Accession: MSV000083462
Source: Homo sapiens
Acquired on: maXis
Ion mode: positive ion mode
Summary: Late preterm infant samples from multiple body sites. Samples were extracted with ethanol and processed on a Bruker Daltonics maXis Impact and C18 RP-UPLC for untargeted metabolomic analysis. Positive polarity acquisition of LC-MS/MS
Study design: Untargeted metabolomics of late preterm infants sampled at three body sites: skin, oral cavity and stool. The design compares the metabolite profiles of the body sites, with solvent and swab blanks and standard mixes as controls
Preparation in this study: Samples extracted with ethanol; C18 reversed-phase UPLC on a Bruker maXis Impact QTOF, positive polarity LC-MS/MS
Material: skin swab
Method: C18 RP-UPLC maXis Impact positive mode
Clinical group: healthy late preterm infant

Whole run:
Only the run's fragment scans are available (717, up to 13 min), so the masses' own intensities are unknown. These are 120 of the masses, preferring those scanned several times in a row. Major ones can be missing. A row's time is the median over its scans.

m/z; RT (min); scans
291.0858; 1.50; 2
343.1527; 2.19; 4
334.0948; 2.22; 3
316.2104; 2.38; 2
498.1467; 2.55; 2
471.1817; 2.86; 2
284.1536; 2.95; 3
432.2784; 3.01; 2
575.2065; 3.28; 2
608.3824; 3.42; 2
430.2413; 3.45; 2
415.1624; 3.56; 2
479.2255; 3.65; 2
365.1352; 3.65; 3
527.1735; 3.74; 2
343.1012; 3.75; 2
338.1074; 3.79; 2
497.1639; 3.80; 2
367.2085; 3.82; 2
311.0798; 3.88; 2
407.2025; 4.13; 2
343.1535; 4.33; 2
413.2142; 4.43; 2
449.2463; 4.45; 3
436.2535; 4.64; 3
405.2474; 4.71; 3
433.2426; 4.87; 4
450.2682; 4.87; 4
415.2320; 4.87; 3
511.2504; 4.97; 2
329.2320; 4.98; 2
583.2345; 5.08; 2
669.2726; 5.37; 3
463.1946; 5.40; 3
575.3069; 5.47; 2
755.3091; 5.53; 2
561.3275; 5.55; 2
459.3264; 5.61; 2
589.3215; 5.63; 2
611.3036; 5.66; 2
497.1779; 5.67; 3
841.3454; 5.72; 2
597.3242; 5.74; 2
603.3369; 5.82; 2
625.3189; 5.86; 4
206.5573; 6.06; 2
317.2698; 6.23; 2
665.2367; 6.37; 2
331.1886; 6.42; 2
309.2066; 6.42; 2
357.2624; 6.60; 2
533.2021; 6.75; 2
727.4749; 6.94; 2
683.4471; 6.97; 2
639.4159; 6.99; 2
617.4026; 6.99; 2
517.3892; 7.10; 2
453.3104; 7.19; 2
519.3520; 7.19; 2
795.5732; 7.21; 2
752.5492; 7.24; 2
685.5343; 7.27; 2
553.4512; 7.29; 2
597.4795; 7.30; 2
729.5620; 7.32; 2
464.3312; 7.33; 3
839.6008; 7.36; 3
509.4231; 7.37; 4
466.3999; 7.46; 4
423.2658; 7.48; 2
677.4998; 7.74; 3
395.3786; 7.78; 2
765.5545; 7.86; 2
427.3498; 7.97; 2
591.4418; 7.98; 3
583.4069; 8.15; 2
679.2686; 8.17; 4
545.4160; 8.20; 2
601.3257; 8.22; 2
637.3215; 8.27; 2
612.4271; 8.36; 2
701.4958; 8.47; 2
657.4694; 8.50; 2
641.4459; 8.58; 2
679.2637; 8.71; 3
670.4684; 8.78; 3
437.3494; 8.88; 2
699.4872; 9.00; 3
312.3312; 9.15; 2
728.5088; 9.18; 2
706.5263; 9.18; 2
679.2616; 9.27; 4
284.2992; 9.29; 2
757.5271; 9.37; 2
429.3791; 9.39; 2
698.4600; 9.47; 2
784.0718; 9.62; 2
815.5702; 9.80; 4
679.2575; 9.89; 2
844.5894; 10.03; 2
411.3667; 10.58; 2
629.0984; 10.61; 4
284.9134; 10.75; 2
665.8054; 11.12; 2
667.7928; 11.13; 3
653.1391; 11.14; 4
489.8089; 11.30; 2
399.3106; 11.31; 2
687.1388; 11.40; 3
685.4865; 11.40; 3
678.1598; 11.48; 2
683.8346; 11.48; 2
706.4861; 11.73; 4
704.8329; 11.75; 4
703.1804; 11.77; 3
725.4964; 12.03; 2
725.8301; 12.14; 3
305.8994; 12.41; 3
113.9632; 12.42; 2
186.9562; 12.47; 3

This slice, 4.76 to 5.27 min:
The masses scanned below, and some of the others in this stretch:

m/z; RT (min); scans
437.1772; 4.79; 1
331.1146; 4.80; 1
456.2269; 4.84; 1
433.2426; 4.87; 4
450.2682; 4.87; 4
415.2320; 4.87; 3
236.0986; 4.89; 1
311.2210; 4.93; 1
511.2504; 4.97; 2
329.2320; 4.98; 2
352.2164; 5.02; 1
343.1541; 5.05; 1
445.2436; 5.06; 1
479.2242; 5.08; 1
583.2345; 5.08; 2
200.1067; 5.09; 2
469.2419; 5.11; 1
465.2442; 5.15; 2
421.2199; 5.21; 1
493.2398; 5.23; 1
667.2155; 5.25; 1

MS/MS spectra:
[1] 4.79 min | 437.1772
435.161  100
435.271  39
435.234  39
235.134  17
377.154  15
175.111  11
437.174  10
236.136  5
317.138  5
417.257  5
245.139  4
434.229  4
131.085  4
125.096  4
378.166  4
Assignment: C20H30NaO9+; most likely C20H30O9 as [M+Na]+. No structure assigned.

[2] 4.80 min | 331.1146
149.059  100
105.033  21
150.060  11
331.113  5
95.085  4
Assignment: C16H20NaO6+; most likely C16H20O6 as [M+Na]+. No structure assigned. (p = 0.83).
Chance of each structure for C16H20O6 [M+Na]+:
2-[2-(2-prop-2-enoyloxyethoxy)ethoxy]ethyl benzoate, C=CC(=O)OCCOCCOCCOC(=O)c1ccccc1, p=0.09
CCOC(=O)CC1(C2(c3ccccc3)OCCO2)OCCO1, p=0.08
none of these, p=0.83

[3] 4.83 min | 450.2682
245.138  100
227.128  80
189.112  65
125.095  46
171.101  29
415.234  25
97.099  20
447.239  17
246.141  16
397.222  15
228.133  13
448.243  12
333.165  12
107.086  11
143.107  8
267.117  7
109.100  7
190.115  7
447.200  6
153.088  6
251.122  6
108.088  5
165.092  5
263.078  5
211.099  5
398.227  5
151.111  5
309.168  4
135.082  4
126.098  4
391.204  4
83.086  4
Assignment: Best ion formula, uncertain: C21H40NO9+.
Fragment ions:
m/z 83.086 C6H11+
m/z 107.086 C8H11+
m/z 109.100 C8H13+
m/z 125.095 C8H13O+
m/z 135.082 C9H11O+
m/z 143.107 C8H15O2+
m/z 151.111 C10H15O+
m/z 165.092 C10H13O2+
m/z 171.101 C9H15O3+
m/z 189.112 C9H17O4+
m/z 227.128 C12H19O4+
m/z 245.138 C12H21O5+
m/z 263.078 C10H15O8+
m/z 397.222 C21H33O7+
m/z 415.234 C21H35O8+

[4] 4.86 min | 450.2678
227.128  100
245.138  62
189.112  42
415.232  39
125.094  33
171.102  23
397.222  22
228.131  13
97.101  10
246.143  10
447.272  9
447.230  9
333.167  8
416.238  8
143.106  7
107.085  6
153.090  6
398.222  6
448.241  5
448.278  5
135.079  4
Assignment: Best ion formula, uncertain: C21H40NO9+.
Fragment ions:
m/z 97.101 C7H13+
m/z 107.085 C8H11+
m/z 135.079 C9H11O+
m/z 143.106 C8H15O2+
m/z 153.090 C9H13O2+
m/z 171.102 C9H15O3+
m/z 189.112 C9H17O4+
m/z 227.128 C12H19O4+
m/z 245.138 C12H21O5+
m/z 333.167 C19H25O5+
m/z 397.222 C21H33O7+
m/z 398.222 C20H32NO7+
m/z 415.232 C21H35O8+

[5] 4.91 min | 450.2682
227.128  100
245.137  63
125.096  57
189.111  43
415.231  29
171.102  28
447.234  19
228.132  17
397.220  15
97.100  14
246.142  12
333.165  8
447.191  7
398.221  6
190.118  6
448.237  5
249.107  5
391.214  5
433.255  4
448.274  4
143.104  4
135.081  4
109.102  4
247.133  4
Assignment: Best ion formula, uncertain: C21H40NO9+.
Fragment ions:
m/z 97.100 C7H13+
m/z 109.102 C8H13+
m/z 125.096 C8H13O+
m/z 135.081 C9H11O+
m/z 171.102 C9H15O3+
m/z 189.111 C9H17O4+
m/z 227.128 C12H19O4+
m/z 245.137 C12H21O5+
m/z 247.133 C15H19O3+
m/z 397.220 C21H33O7+
m/z 415.231 C21H35O8+

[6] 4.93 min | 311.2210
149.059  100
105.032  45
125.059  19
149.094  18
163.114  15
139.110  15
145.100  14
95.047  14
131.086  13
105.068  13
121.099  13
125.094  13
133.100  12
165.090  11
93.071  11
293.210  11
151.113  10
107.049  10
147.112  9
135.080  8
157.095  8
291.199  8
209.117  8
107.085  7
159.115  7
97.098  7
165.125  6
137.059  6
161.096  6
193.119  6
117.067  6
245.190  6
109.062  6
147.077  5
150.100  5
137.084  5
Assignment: Best ion formula, uncertain: C18H31O4+. (p = 0.57).
Fragment ions:
m/z 93.071 C7H9+
m/z 105.032 C7H5O+
m/z 105.068 C8H9+
m/z 107.049 C7H7O+
m/z 107.085 C8H11+
m/z 125.059 C7H9O2+
m/z 131.086 C10H11+
m/z 133.100 C10H13+
m/z 135.080 C9H11O+
m/z 137.059 C8H9O2+
m/z 145.100 C11H13+
m/z 149.059 C9H9O2+
m/z 151.113 C10H15O+
m/z 161.096 C11H13O+
m/z 163.114 C11H15O+
m/z 165.090 C10H13O2+
m/z 209.117 C12H17O3+
m/z 245.190 C17H25O+
m/z 293.210 C18H29O3+

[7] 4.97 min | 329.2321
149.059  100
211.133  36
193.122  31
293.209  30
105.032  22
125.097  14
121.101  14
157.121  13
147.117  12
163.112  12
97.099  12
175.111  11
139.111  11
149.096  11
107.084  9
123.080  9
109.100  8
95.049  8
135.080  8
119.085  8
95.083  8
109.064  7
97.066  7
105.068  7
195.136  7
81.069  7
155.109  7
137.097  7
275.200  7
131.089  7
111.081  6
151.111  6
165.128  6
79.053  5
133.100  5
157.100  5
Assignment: A weak lead: FA 18:2;O3, C18H32O5, [M+H]+. (p = 0.57).
Fragment ions:
m/z 79.053 C6H7+
m/z 81.069 C6H9+
m/z 95.049 C6H7O+
m/z 97.066 C6H9O+
m/z 105.032 C7H5O+
m/z 107.084 C8H11+
m/z 109.064 C7H9O+
m/z 109.100 C8H13+
m/z 111.081 C7H11O+
m/z 119.085 C9H11+
m/z 121.101 C9H13+
m/z 123.080 C8H11O+
m/z 125.097 C8H13O+
m/z 133.100 C10H13+
m/z 135.080 C9H11O+
m/z 137.097 C9H13O+
m/z 139.111 C9H15O+
m/z 147.117 C11H15+
m/z 149.059 C9H9O2+
m/z 149.096 C10H13O+
m/z 151.111 C10H15O+
m/z 157.100 C12H13+
m/z 157.121 C9H17O2+
m/z 163.112 C11H15O+
m/z 165.128 C11H17O+
m/z 175.111 C12H15O+
m/z 195.136 C12H19O2+
m/z 211.133 C12H19O3+
m/z 275.200 C18H27O2+
m/z 293.209 C18H29O3+

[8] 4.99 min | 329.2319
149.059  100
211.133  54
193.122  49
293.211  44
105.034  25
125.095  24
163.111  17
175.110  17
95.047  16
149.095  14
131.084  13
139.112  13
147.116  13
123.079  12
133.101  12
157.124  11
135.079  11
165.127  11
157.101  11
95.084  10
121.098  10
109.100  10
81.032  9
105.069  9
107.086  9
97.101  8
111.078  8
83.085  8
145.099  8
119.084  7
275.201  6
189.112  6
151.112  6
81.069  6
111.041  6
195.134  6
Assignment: A weak lead: FA 18:2;O3, C18H32O5, [M+H]+. (p = 0.57).
Fragment ions:
m/z 81.032 C5H5O+
m/z 81.069 C6H9+
m/z 83.085 C6H11+
m/z 95.084 C7H11+
m/z 97.101 C7H13+
m/z 105.034 C7H5O+
m/z 105.069 C8H9+
m/z 107.086 C8H11+
m/z 109.100 C8H13+
m/z 119.084 C9H11+
m/z 123.079 C8H11O+
m/z 125.095 C8H13O+
m/z 131.084 C10H11+
m/z 133.101 C10H13+
m/z 135.079 C9H11O+
m/z 139.112 C9H15O+
m/z 147.116 C11H15+
m/z 149.059 C9H9O2+
m/z 149.095 C10H13O+
m/z 151.112 C10H15O+
m/z 157.101 C12H13+
m/z 157.124 C9H17O2+
m/z 163.111 C11H15O+
m/z 165.127 C11H17O+
m/z 175.110 C12H15O+
m/z 189.112 C9H17O4+
m/z 211.133 C12H19O3+
m/z 275.201 C18H27O2+
m/z 293.211 C18H29O3+

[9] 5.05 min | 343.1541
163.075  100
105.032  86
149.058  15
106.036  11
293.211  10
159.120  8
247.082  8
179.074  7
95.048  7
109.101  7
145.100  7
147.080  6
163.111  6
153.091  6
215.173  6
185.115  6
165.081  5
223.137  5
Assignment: Likely Di(propylene glycol) dibenzoate, CC(COCC(C)OC(=O)c1ccccc1)OC(=O)c1ccccc1 or a close isomer (C20H22O5, [M+H]+). (p = 0.86).
Chance of each structure for C20H22O5 [M+H]+:
Di(propylene glycol) dibenzoate, CC(COCC(C)OC(=O)c1ccccc1)OC(=O)c1ccccc1, p=0.29
2-(2-benzoyloxypropoxy)propyl benzoate, CC(COC(=O)c1ccccc1)OCC(C)OC(=O)c1ccccc1, p=0.15
3-(3-benzoyloxypropoxy)propyl benzoate, O=C(OCCCOCCCOC(=O)c1ccccc1)c1ccccc1, p=0.11
2-(1-benzoyloxypropan-2-yloxy)propyl benzoate, CC(COC(=O)c1ccccc1)OC(C)COC(=O)c1ccccc1, p=0.06
none of these, p=0.39
Fragment ions:
m/z 95.048 C6H7O+
m/z 105.032 C7H5O+
m/z 109.101 C8H13+
m/z 145.100 C11H13+
m/z 147.080 C10H11O+
m/z 153.091 C9H13O2+
m/z 163.075 C10H11O2+
m/z 163.111 C11H15O+

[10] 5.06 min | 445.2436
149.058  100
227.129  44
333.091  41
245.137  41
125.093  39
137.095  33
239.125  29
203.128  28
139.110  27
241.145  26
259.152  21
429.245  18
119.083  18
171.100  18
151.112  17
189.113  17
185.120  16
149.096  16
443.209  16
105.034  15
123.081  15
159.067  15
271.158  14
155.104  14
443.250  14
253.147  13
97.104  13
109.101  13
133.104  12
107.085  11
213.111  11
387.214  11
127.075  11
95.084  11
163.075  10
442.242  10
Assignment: Best ion formula, uncertain: C20H38NaO9+. This ion alone may not settle the call. (p = 0.55).
Fragment ions:
m/z 105.034 C7H5O+
m/z 123.081 C8H11O+
m/z 125.093 C6H14NaO+
m/z 127.075 C7H11O2+
m/z 139.110 C7H16NaO+
m/z 149.058 C7H10NaO2+
m/z 151.112 C10H15O+
m/z 155.104 C7H16NaO2+
m/z 159.067 C7H11O4+
m/z 163.075 C10H11O2+
m/z 171.100 C7H16NaO3+
m/z 189.113 C9H17O4+
m/z 203.128 C10H19O4+
m/z 227.129 C12H19O4+
m/z 239.125 C11H20NaO4+
m/z 241.145 C13H21O4+

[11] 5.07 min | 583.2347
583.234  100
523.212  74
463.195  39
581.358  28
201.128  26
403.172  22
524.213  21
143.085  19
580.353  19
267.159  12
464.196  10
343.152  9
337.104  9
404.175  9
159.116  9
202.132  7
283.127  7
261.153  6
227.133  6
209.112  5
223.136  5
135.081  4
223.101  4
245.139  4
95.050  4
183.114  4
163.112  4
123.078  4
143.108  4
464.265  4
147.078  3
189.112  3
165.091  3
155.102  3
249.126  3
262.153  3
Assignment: Best ion formula, uncertain: C26H40NaO13+. (p = 0.58).
Fragment ions:
m/z 95.050 C6H7O+
m/z 123.078 C6H12NaO+
m/z 135.081 C9H11O+
m/z 143.108 C8H15O2+
m/z 147.078 C8H12NaO+
m/z 163.112 C11H15O+
m/z 189.112 C9H17O4+
m/z 201.128 C14H17O+
m/z 223.136 C13H19O3+
m/z 343.152 C18H24NaO5+
m/z 403.172 C20H28NaO7+
m/z 523.212 C24H36NaO11+
m/z 583.234 C26H40NaO13+ precursor

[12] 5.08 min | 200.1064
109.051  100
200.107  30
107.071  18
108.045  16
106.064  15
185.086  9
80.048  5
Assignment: Tentatively 3-(4-methylanilino)phenol, Cc1ccc(Nc2cccc(O)c2)cc1 or a related isomer (C13H13NO, [M+H]+). (p = 0.51).
Fragment ions:
m/z 106.064 C7H8N+
m/z 108.045 C6H6NO+
m/z 200.107 C13H14NO+ precursor

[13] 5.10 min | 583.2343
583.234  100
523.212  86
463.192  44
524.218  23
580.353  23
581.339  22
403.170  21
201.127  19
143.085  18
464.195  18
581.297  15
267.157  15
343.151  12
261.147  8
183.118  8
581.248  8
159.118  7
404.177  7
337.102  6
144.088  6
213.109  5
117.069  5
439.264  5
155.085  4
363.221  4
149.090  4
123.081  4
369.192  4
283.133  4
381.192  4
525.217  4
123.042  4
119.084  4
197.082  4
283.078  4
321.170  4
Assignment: Best ion formula, uncertain: C26H40NaO13+. (p = 0.58).
Fragment ions:
m/z 123.042 C5H8NaO2+
m/z 123.081 C8H11O+
m/z 159.118 C12H15+
m/z 183.118 C14H15+
m/z 197.082 C10H13O4+
m/z 213.109 C9H18NaO4+
m/z 337.102 C9H21O13+
m/z 343.151 C18H24NaO5+
m/z 363.221 C21H31O5+
m/z 403.170 C20H28NaO7+
m/z 523.212 C24H36NaO11+
m/z 583.234 C26H40NaO13+ precursor

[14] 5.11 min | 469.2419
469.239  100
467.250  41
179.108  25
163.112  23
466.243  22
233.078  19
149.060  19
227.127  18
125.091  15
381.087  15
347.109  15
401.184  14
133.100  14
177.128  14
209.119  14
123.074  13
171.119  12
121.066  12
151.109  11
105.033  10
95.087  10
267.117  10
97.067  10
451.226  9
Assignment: Best ion formula, uncertain: C22H38NaO9+. This ion alone may not settle the call. (p = 0.90).
Fragment ions:
m/z 95.087 C7H11+
m/z 105.033 C7H5O+
m/z 121.066 C8H9O+
m/z 149.060 C9H9O2+
m/z 151.109 C8H16NaO+
m/z 163.112 C11H15O+
m/z 171.119 C13H15+
m/z 177.128 C12H17O+
m/z 179.108 C11H15O2+
m/z 209.119 C12H17O3+
m/z 233.078 C11H14NaO4+
m/z 451.226 C22H36NaO8+
m/z 469.239 C22H38NaO9+ precursor

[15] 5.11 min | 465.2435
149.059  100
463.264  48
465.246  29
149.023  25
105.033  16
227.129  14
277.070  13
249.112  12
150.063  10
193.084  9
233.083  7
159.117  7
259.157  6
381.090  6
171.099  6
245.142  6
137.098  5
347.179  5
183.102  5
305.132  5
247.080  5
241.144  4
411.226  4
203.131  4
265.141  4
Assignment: Best ion formula, uncertain: C23H38NaO8+. (p = 0.68).
Chance of each structure for C23H38O8 [M+Na]+:
CCCCOCCOCCOCCOCCOCCOCCOC(=O)c1ccccc1, p=0.48
none of these, p=0.52
Fragment ions:
m/z 159.117 C12H15+
m/z 171.099 C7H16NaO3+
m/z 183.102 C10H15O3+
m/z 227.129 C12H19O4+
m/z 233.083 C13H13O4+
m/z 245.142 C12H21O5+
m/z 259.157 C13H23O5+
m/z 277.070 C12H14NaO6+
m/z 465.246 C23H38NaO8+ precursor

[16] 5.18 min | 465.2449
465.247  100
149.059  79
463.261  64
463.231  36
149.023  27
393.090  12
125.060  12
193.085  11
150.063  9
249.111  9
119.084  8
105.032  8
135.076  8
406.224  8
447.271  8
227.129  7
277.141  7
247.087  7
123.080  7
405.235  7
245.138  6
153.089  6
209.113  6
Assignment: Best ion formula, uncertain: C23H38NaO8+. (p = 0.51).
Fragment ions:
m/z 105.032 C5H6NaO+
m/z 125.060 C7H9O2+
m/z 153.089 C7H14NaO2+
m/z 209.113 C10H18NaO3+
m/z 227.129 C12H19O4+
m/z 465.247 C23H38NaO8+ precursor

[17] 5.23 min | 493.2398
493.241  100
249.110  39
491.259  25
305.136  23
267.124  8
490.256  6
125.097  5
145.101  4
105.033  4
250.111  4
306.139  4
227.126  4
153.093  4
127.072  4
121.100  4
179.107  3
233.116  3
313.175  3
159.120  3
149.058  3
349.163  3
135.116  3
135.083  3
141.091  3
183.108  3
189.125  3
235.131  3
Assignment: C24H38NaO9+; most likely C24H38O9 as [M+Na]+. No structure assigned. A better scan would help confirm this. (p = 0.80).
Fragment ions:
m/z 105.033 C7H5O+
m/z 125.097 C8H13O+
m/z 127.072 C5H12NaO2+
m/z 145.101 C11H13+
m/z 149.058 C7H10NaO2+
m/z 153.093 C9H13O2+
m/z 179.107 C11H15O2+
m/z 189.125 C11H18NaO+
m/z 313.175 C18H26NaO3+
m/z 493.241 C24H38NaO9+ precursor

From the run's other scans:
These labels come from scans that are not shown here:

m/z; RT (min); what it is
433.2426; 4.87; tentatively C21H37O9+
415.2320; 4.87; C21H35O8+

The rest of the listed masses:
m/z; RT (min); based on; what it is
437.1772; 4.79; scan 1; probably C20H30O9 [M+Na]+
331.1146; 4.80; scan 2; probably C16H20O6 [M+Na]+
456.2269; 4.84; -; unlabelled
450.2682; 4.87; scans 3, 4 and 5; tentatively C21H40NO9+
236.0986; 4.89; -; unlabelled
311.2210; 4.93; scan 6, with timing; probably [M+H-H2O]+ of the molecule that gives 329.2320 (tentatively FA 18:2;O3)
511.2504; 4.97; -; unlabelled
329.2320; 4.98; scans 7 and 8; tentatively FA 18:2;O3, C18H32O5 [M+H]+
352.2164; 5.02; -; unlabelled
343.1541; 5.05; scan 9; likely Di(propylene glycol) dibenzoate or an isomer, C20H22O5 [M+H]+, usually a lab contaminant
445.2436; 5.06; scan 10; tentatively C20H38NaO9+
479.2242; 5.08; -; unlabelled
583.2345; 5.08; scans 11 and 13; tentatively C26H40NaO13+
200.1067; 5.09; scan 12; tentatively 3-(4-methylanilino)phenol or an isomer, C13H13NO [M+H]+
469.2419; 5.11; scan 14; tentatively C22H38NaO9+
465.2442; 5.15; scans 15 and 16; tentatively C23H38NaO8+
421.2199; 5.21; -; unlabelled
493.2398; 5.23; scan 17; probably C24H38O9 [M+Na]+
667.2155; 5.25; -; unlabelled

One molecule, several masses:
- At 4.98 min, 2 masses probably come from one molecule, tentatively FA 18:2;O3 (C18H32O5): 329.2320 [M+H]+ and 311.2210 [M+H-H2O]+.